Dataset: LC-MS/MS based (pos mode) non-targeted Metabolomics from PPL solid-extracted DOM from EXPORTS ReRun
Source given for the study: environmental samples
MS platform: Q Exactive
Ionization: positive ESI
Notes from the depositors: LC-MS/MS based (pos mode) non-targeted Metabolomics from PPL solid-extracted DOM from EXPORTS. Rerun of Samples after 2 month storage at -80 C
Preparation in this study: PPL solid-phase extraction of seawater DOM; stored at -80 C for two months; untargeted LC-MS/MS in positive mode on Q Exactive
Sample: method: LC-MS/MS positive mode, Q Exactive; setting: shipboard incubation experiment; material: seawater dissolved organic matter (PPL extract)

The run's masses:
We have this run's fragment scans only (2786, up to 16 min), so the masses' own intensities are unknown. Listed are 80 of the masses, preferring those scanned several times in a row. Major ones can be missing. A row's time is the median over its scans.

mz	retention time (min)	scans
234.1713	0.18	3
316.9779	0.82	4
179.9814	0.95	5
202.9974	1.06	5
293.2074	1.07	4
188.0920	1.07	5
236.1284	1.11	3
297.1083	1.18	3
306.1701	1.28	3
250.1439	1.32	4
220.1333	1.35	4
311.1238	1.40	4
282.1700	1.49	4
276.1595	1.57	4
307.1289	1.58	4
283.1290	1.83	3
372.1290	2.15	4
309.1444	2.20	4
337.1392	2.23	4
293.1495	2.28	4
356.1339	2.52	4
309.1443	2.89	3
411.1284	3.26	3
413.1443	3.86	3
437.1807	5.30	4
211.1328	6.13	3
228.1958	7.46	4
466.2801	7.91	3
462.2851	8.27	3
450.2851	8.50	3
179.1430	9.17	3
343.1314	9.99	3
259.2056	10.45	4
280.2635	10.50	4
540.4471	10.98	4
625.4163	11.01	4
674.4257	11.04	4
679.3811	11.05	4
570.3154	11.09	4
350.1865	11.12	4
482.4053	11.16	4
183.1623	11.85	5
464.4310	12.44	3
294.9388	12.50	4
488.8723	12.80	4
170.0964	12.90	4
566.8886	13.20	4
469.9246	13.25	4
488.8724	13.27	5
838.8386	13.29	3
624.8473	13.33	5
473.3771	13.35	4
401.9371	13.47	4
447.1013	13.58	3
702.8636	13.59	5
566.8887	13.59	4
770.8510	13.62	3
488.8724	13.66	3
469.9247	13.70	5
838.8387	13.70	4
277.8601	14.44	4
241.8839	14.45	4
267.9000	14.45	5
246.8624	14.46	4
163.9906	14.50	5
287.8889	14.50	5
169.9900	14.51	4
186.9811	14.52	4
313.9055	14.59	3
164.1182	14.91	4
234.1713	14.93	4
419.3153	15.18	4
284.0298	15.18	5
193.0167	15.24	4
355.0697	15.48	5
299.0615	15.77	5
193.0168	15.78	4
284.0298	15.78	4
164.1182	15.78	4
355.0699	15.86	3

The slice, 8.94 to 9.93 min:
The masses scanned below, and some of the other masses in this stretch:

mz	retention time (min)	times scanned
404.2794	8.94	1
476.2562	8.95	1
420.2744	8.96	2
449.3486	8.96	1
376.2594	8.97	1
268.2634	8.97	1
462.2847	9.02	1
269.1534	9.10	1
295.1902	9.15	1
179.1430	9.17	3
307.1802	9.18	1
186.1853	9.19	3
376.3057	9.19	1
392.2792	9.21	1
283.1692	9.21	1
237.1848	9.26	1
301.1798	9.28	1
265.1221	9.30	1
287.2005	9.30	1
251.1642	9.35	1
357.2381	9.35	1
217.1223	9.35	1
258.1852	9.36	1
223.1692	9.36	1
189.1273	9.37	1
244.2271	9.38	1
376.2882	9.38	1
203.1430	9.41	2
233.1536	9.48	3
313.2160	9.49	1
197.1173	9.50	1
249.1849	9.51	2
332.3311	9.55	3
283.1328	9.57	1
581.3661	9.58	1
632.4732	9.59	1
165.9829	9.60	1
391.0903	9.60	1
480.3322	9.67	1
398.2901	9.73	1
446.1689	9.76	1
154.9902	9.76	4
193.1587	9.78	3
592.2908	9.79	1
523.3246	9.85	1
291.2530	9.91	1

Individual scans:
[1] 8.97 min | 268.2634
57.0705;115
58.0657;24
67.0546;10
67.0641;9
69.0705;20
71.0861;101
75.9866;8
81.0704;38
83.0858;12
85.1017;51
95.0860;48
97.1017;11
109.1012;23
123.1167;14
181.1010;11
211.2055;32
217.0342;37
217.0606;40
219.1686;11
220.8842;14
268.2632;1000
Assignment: Composition C17H34NO+; not identified further. (p = 1.00).
Peak formulas, by exact mass: 57.0705 = C4H9+ | 58.0657 = C3H8N+ | 67.0546 = C5H7+ | 69.0705 = C5H9+ (loss of C12H25NO) | 71.0861 = C5H11+ (loss of C12H23NO) | 81.0704 = C6H9+ (loss of C11H25NO) | 83.0858 = C6H11+ (loss of C11H23NO) | 85.1017 = C6H13+ (loss of C11H21NO) | 95.0860 = C7H11+ (loss of C10H23NO) | 97.1017 = C7H13+ (loss of C10H21NO) | 109.1012 = C8H13+ (loss of C9H21NO) | 123.1167 = C9H15+ (loss of C8H19NO) | 211.2055 = C14H27O+ (loss of C3H7N) | 268.2632 = C17H34NO+ (precursor)
Candidates for C17H35NO2 [M+H-H2O]+, with the chance of each: N-(2-hydroxypropyl)tetradecanamide, CCCCCCCCCCCCCC(=O)NCC(C)O 16% | something else 84%

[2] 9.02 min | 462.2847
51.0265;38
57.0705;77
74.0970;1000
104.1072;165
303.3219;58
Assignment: Best ion formula, uncertain: C26H40NO6+. This scan alone may not settle the call. (p = 0.73).
Peak formulas, by exact mass: 57.0705 = C4H9+ | 74.0970 = C4H12N+ | 104.1072 = C5H14NO+

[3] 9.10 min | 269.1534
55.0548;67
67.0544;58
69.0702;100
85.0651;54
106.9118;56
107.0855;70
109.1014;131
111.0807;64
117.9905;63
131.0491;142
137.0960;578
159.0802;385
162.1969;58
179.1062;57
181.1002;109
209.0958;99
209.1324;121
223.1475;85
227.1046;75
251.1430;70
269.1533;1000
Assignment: Composition C18H21O2+; not identified further. (p = 0.99).
Peak formulas, by exact mass: 55.0548 = C4H7+ | 67.0544 = C5H7+ | 69.0702 = C5H9+ | 85.0651 = C5H9O+ (loss of C13H12O) | 107.0855 = C8H11+ (loss of C10H10O2) | 109.1014 = C8H13+ (loss of C10H8O2) | 111.0807 = C7H11O+ (loss of C11H10O) | 131.0491 = C9H7O+ (loss of C9H14O) | 137.0960 = C9H13O+ (loss of C9H8O) | 159.0802 = C11H11O+ (loss of C7H10O) | 179.1062 = C11H15O2+ (loss of C7H6) | 209.0958 = C15H13O+ (loss of C3H8O) | 209.1324 = C16H17+ (loss of C2H4O2) | 251.1430 = C18H19O+ (loss of H2O) | 269.1533 = C18H21O2+ (precursor)

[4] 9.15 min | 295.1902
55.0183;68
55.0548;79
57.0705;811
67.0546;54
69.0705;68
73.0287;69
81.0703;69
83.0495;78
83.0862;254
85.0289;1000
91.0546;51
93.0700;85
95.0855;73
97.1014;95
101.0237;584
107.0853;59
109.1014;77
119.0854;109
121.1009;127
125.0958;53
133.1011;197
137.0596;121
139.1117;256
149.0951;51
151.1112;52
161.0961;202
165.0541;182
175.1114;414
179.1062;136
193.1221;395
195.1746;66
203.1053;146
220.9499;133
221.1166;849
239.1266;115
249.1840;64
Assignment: Composition C17H27O4+; not identified further. (p = 1.00).
Peak formulas, by exact mass: 55.0183 = C3H3O+ | 55.0548 = C4H7+ | 57.0705 = C4H9+ | 67.0546 = C5H7+ | 69.0705 = C5H9+ | 73.0287 = C3H5O2+ | 81.0703 = C6H9+ | 83.0495 = C5H7O+ | 83.0862 = C6H11+ | 85.0289 = C4H5O2+ | 91.0546 = C7H7+ | 93.0700 = C7H9+ | 95.0855 = C7H11+ | 97.1014 = C7H13+ (loss of C10H14O4) | 101.0237 = C4H5O3+ (loss of C13H22O) | 107.0853 = C8H11+ (loss of C9H16O4) | 109.1014 = C8H13+ (loss of C9H14O4) | 119.0854 = C9H11+ (loss of C8H16O4) | 121.1009 = C9H13+ (loss of C8H14O4) | 125.0958 = C8H13O+ (loss of C9H14O3) | 133.1011 = C10H13+ (loss of C7H14O4) | 137.0596 = C8H9O2+ (loss of C9H18O2) | 139.1117 = C9H15O+ (loss of C8H12O3) | 151.1112 = C10H15O+ (loss of C7H12O3) | 161.0961 = C11H13O+ (loss of C6H14O3) | 165.0541 = C9H9O3+ (loss of C8H18O) | 175.1114 = C12H15O+ (loss of C5H12O3) | 179.1062 = C11H15O2+ (loss of C6H12O2) | 193.1221 = C12H17O2+ (loss of C5H10O2) | 195.1746 = C13H23O+ (loss of C4H4O3)

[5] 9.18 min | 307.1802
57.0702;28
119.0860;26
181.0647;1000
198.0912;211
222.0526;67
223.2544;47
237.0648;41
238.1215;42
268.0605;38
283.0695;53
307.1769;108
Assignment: Composition C20H23N2O+; not identified further. (p = 0.98).
Peak formulas, by exact mass: 181.0647 = C13H9O+ (loss of C7H14N2) | 198.0912 = C13H12NO+ (loss of C7H11N)

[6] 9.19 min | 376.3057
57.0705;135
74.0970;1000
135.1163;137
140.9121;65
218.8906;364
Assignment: Composition C20H42NO5+; not identified further. (p = 0.90).
Peak formulas, by exact mass: 57.0705 = C4H9+ | 74.0970 = C4H12N+ | 135.1163 = C10H15+

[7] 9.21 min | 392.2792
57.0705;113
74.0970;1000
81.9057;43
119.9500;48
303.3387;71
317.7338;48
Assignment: Best ion formula, uncertain: C23H38NO4+. (p = 0.57).
Peak formulas, by exact mass: 57.0705 = C4H9+ | 74.0970 = C4H12N+
Candidates for C23H37NO4 [M+H]+, with the chance of each: methyl 4-[11-(butylamino)-11-oxoundecoxy]benzoate, CCCCNC(=O)CCCCCCCCCCOc1ccc(C(=O)OC)cc1 20% | CCN(CC)C(=O)C1CCC2C3CCC(=O)C(C)(CCC(=O)O)C3CCC12C 12% | something else 68%

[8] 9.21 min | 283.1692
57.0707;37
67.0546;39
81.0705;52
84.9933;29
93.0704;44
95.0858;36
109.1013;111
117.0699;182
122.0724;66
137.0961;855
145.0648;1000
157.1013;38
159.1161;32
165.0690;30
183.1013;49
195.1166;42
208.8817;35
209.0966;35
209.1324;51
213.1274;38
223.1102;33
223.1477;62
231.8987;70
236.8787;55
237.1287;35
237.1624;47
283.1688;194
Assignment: Composition C19H23O2+; not identified further. (p = 1.00).
Peak formulas, by exact mass: 81.0705 = C6H9+ | 93.0704 = C7H9+ (loss of C12H14O2) | 109.1013 = C8H13+ (loss of C11H10O2) | 117.0699 = C9H9+ (loss of C10H14O2) | 137.0961 = C9H13O+ (loss of C10H10O) | 145.0648 = C10H9O+ (loss of C9H14O) | 195.1166 = C15H15+ (loss of C4H8O2) | 209.1324 = C16H17+ (loss of C3H6O2) | 223.1477 = C17H19+ (loss of C2H4O2) | 283.1688 = C19H23O2+ (precursor)

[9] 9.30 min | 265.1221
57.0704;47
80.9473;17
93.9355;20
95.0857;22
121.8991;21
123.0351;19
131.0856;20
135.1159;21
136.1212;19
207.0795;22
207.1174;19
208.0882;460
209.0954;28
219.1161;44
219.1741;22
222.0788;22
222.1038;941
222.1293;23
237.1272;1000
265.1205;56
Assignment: Composition C18H17O2+; not identified further. (p = 0.99).
Peak formulas, by exact mass: 57.0704 = C4H9+ | 208.0882 = C15H12O+• | 222.1038 = C16H14O+• | 237.1272 = C17H17O+ (loss of CO) | 265.1205 = C18H17O2+ (precursor)

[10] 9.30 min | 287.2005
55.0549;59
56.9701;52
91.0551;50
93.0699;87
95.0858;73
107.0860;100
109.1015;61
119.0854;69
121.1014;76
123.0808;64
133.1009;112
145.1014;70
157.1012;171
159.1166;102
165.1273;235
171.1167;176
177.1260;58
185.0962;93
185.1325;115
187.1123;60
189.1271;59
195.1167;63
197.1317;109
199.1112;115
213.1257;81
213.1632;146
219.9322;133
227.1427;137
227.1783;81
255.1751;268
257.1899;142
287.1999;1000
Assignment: Composition C19H27O2+; not identified further. (p = 1.00).
Peak formulas, by exact mass: 55.0549 = C4H7+ | 91.0551 = C7H7+ (loss of C12H20O2) | 93.0699 = C7H9+ (loss of C12H18O2) | 95.0858 = C7H11+ (loss of C12H16O2) | 107.0860 = C8H11+ (loss of C11H16O2) | 109.1015 = C8H13+ (loss of C11H14O2) | 119.0854 = C9H11+ (loss of C10H16O2) | 121.1014 = C9H13+ (loss of C10H14O2) | 123.0808 = C8H11O+ (loss of C11H16O) | 133.1009 = C10H13+ (loss of C9H14O2) | 145.1014 = C11H13+ (loss of C8H14O2) | 157.1012 = C12H13+ (loss of C7H14O2) | 159.1166 = C12H15+ (loss of C7H12O2) | 165.1273 = C11H17O+ (loss of C8H10O) | 171.1167 = C13H15+ (loss of C6H12O2) | 185.0962 = C13H13O+ (loss of C6H14O) | 185.1325 = C14H17+ (loss of C5H10O2) | 187.1123 = C13H15O+ (loss of C6H12O) | 189.1271 = C13H17O+ (loss of C6H10O) | 227.1427 = C16H19O+ (loss of C3H8O) | 255.1751 = C18H23O+ (loss of CH4O) | 257.1899 = C18H25O+ (loss of CH2O) | 287.1999 = C19H27O2+ (precursor)

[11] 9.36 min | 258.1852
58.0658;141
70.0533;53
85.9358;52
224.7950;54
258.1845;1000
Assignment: Best ion formula, uncertain: C17H24NO+.

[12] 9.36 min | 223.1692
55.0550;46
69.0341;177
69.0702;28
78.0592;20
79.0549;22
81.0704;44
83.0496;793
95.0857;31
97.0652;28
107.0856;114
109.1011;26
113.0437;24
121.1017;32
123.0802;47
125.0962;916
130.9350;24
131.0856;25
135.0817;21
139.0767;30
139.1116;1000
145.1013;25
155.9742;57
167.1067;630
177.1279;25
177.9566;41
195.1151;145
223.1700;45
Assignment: Ion C14H23O2+, likely [M+H]+ of C14H22O2; structure open. (p = 0.96).
Peak formulas, by exact mass: 55.0550 = C4H7+ (loss of C10H16O2) | 69.0341 = C4H5O+ (loss of C10H18O) | 81.0704 = C6H9+ (loss of C8H14O2) | 83.0496 = C5H7O+ (loss of C9H16O) | 107.0856 = C8H11+ (loss of C6H12O2) | 123.0802 = C8H11O+ (loss of C6H12O) | 125.0962 = C8H13O+ (loss of C6H10O) | 139.1116 = C9H15O+ (loss of C5H8O) | 167.1067 = C10H15O2+ (loss of C4H8) | 223.1700 = C14H23O2+ (precursor)
Candidates for C14H22O2 [M+H]+, with the chance of each: 2,11-dimethyldodeca-2,10-diene-4,9-dione, CC(C)=CC(=O)CCCCC(=O)C=C(C)C 17% | CC(C)=CC(=O)CC(C)CC(=O)C=C(C)C (in silico) 9% | 3,5,5-trimethyl-4-(3-oxopentyl)cyclohex-2-en-1-one, CCC(=O)CCC1C(C)=CC(=O)CC1(C)C 3% | something else 71%

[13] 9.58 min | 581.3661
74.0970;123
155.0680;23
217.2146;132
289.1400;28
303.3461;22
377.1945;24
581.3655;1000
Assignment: Small ions: 74.0970 C4H12N+. No confident formula. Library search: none.

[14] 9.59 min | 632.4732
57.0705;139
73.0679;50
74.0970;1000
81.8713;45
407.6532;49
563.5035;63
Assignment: Candidate ion formulas, none certain: C34H66NO9+, score 0.52. Under C34H66NO9+: peaks explained: 74.0970 C4H12N+, 57.0705 C4H9+. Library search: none.

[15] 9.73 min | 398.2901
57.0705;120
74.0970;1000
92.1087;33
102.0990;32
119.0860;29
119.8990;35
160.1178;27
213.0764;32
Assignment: Composition C22H40NO5+; not identified further. (p = 0.96).
Peak formulas, by exact mass: 57.0705 = C4H9+ | 74.0970 = C4H12N+

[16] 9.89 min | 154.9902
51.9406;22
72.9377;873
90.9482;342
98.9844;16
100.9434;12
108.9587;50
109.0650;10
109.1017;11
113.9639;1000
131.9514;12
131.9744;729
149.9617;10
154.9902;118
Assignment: Likely inorganic or metal-containing ion. (p = 0.80)

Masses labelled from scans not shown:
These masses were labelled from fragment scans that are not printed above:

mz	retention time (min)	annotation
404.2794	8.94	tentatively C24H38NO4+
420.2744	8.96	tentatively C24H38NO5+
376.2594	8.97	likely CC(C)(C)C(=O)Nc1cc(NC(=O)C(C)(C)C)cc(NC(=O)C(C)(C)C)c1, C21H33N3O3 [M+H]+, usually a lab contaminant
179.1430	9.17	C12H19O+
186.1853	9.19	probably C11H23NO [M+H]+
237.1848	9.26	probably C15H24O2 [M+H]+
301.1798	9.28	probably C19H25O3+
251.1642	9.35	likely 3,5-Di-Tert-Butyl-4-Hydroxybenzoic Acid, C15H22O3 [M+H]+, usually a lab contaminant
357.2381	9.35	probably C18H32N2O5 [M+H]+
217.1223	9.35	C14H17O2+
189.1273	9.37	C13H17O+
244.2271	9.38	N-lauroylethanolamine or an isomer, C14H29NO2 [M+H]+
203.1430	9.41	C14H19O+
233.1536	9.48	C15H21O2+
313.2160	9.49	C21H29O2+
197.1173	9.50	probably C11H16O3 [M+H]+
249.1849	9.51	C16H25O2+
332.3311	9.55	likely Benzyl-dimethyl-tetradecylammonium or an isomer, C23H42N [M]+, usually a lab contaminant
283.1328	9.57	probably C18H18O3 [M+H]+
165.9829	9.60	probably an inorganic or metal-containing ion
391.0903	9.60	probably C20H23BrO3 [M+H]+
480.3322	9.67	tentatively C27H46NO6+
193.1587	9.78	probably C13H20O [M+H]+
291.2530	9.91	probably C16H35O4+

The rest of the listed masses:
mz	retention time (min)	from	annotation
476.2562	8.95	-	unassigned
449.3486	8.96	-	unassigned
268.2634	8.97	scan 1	C17H34NO+
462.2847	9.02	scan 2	tentatively C26H40NO6+
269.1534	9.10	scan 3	C18H21O2+
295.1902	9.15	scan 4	C17H27O4+
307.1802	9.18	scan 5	C20H23N2O+
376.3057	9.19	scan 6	C20H42NO5+
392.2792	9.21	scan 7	tentatively C23H38NO4+
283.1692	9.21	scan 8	C19H23O2+
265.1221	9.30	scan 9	C18H17O2+
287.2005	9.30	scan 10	C19H27O2+
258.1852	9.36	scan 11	tentatively C17H24NO+
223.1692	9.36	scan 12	probably C14H22O2 [M+H]+
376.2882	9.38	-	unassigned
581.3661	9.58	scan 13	unassigned
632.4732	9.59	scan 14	unassigned
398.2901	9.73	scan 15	C22H40NO5+
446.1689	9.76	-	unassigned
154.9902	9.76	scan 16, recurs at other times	probably an inorganic or metal-containing ion (perhaps background, or a peak's tail)
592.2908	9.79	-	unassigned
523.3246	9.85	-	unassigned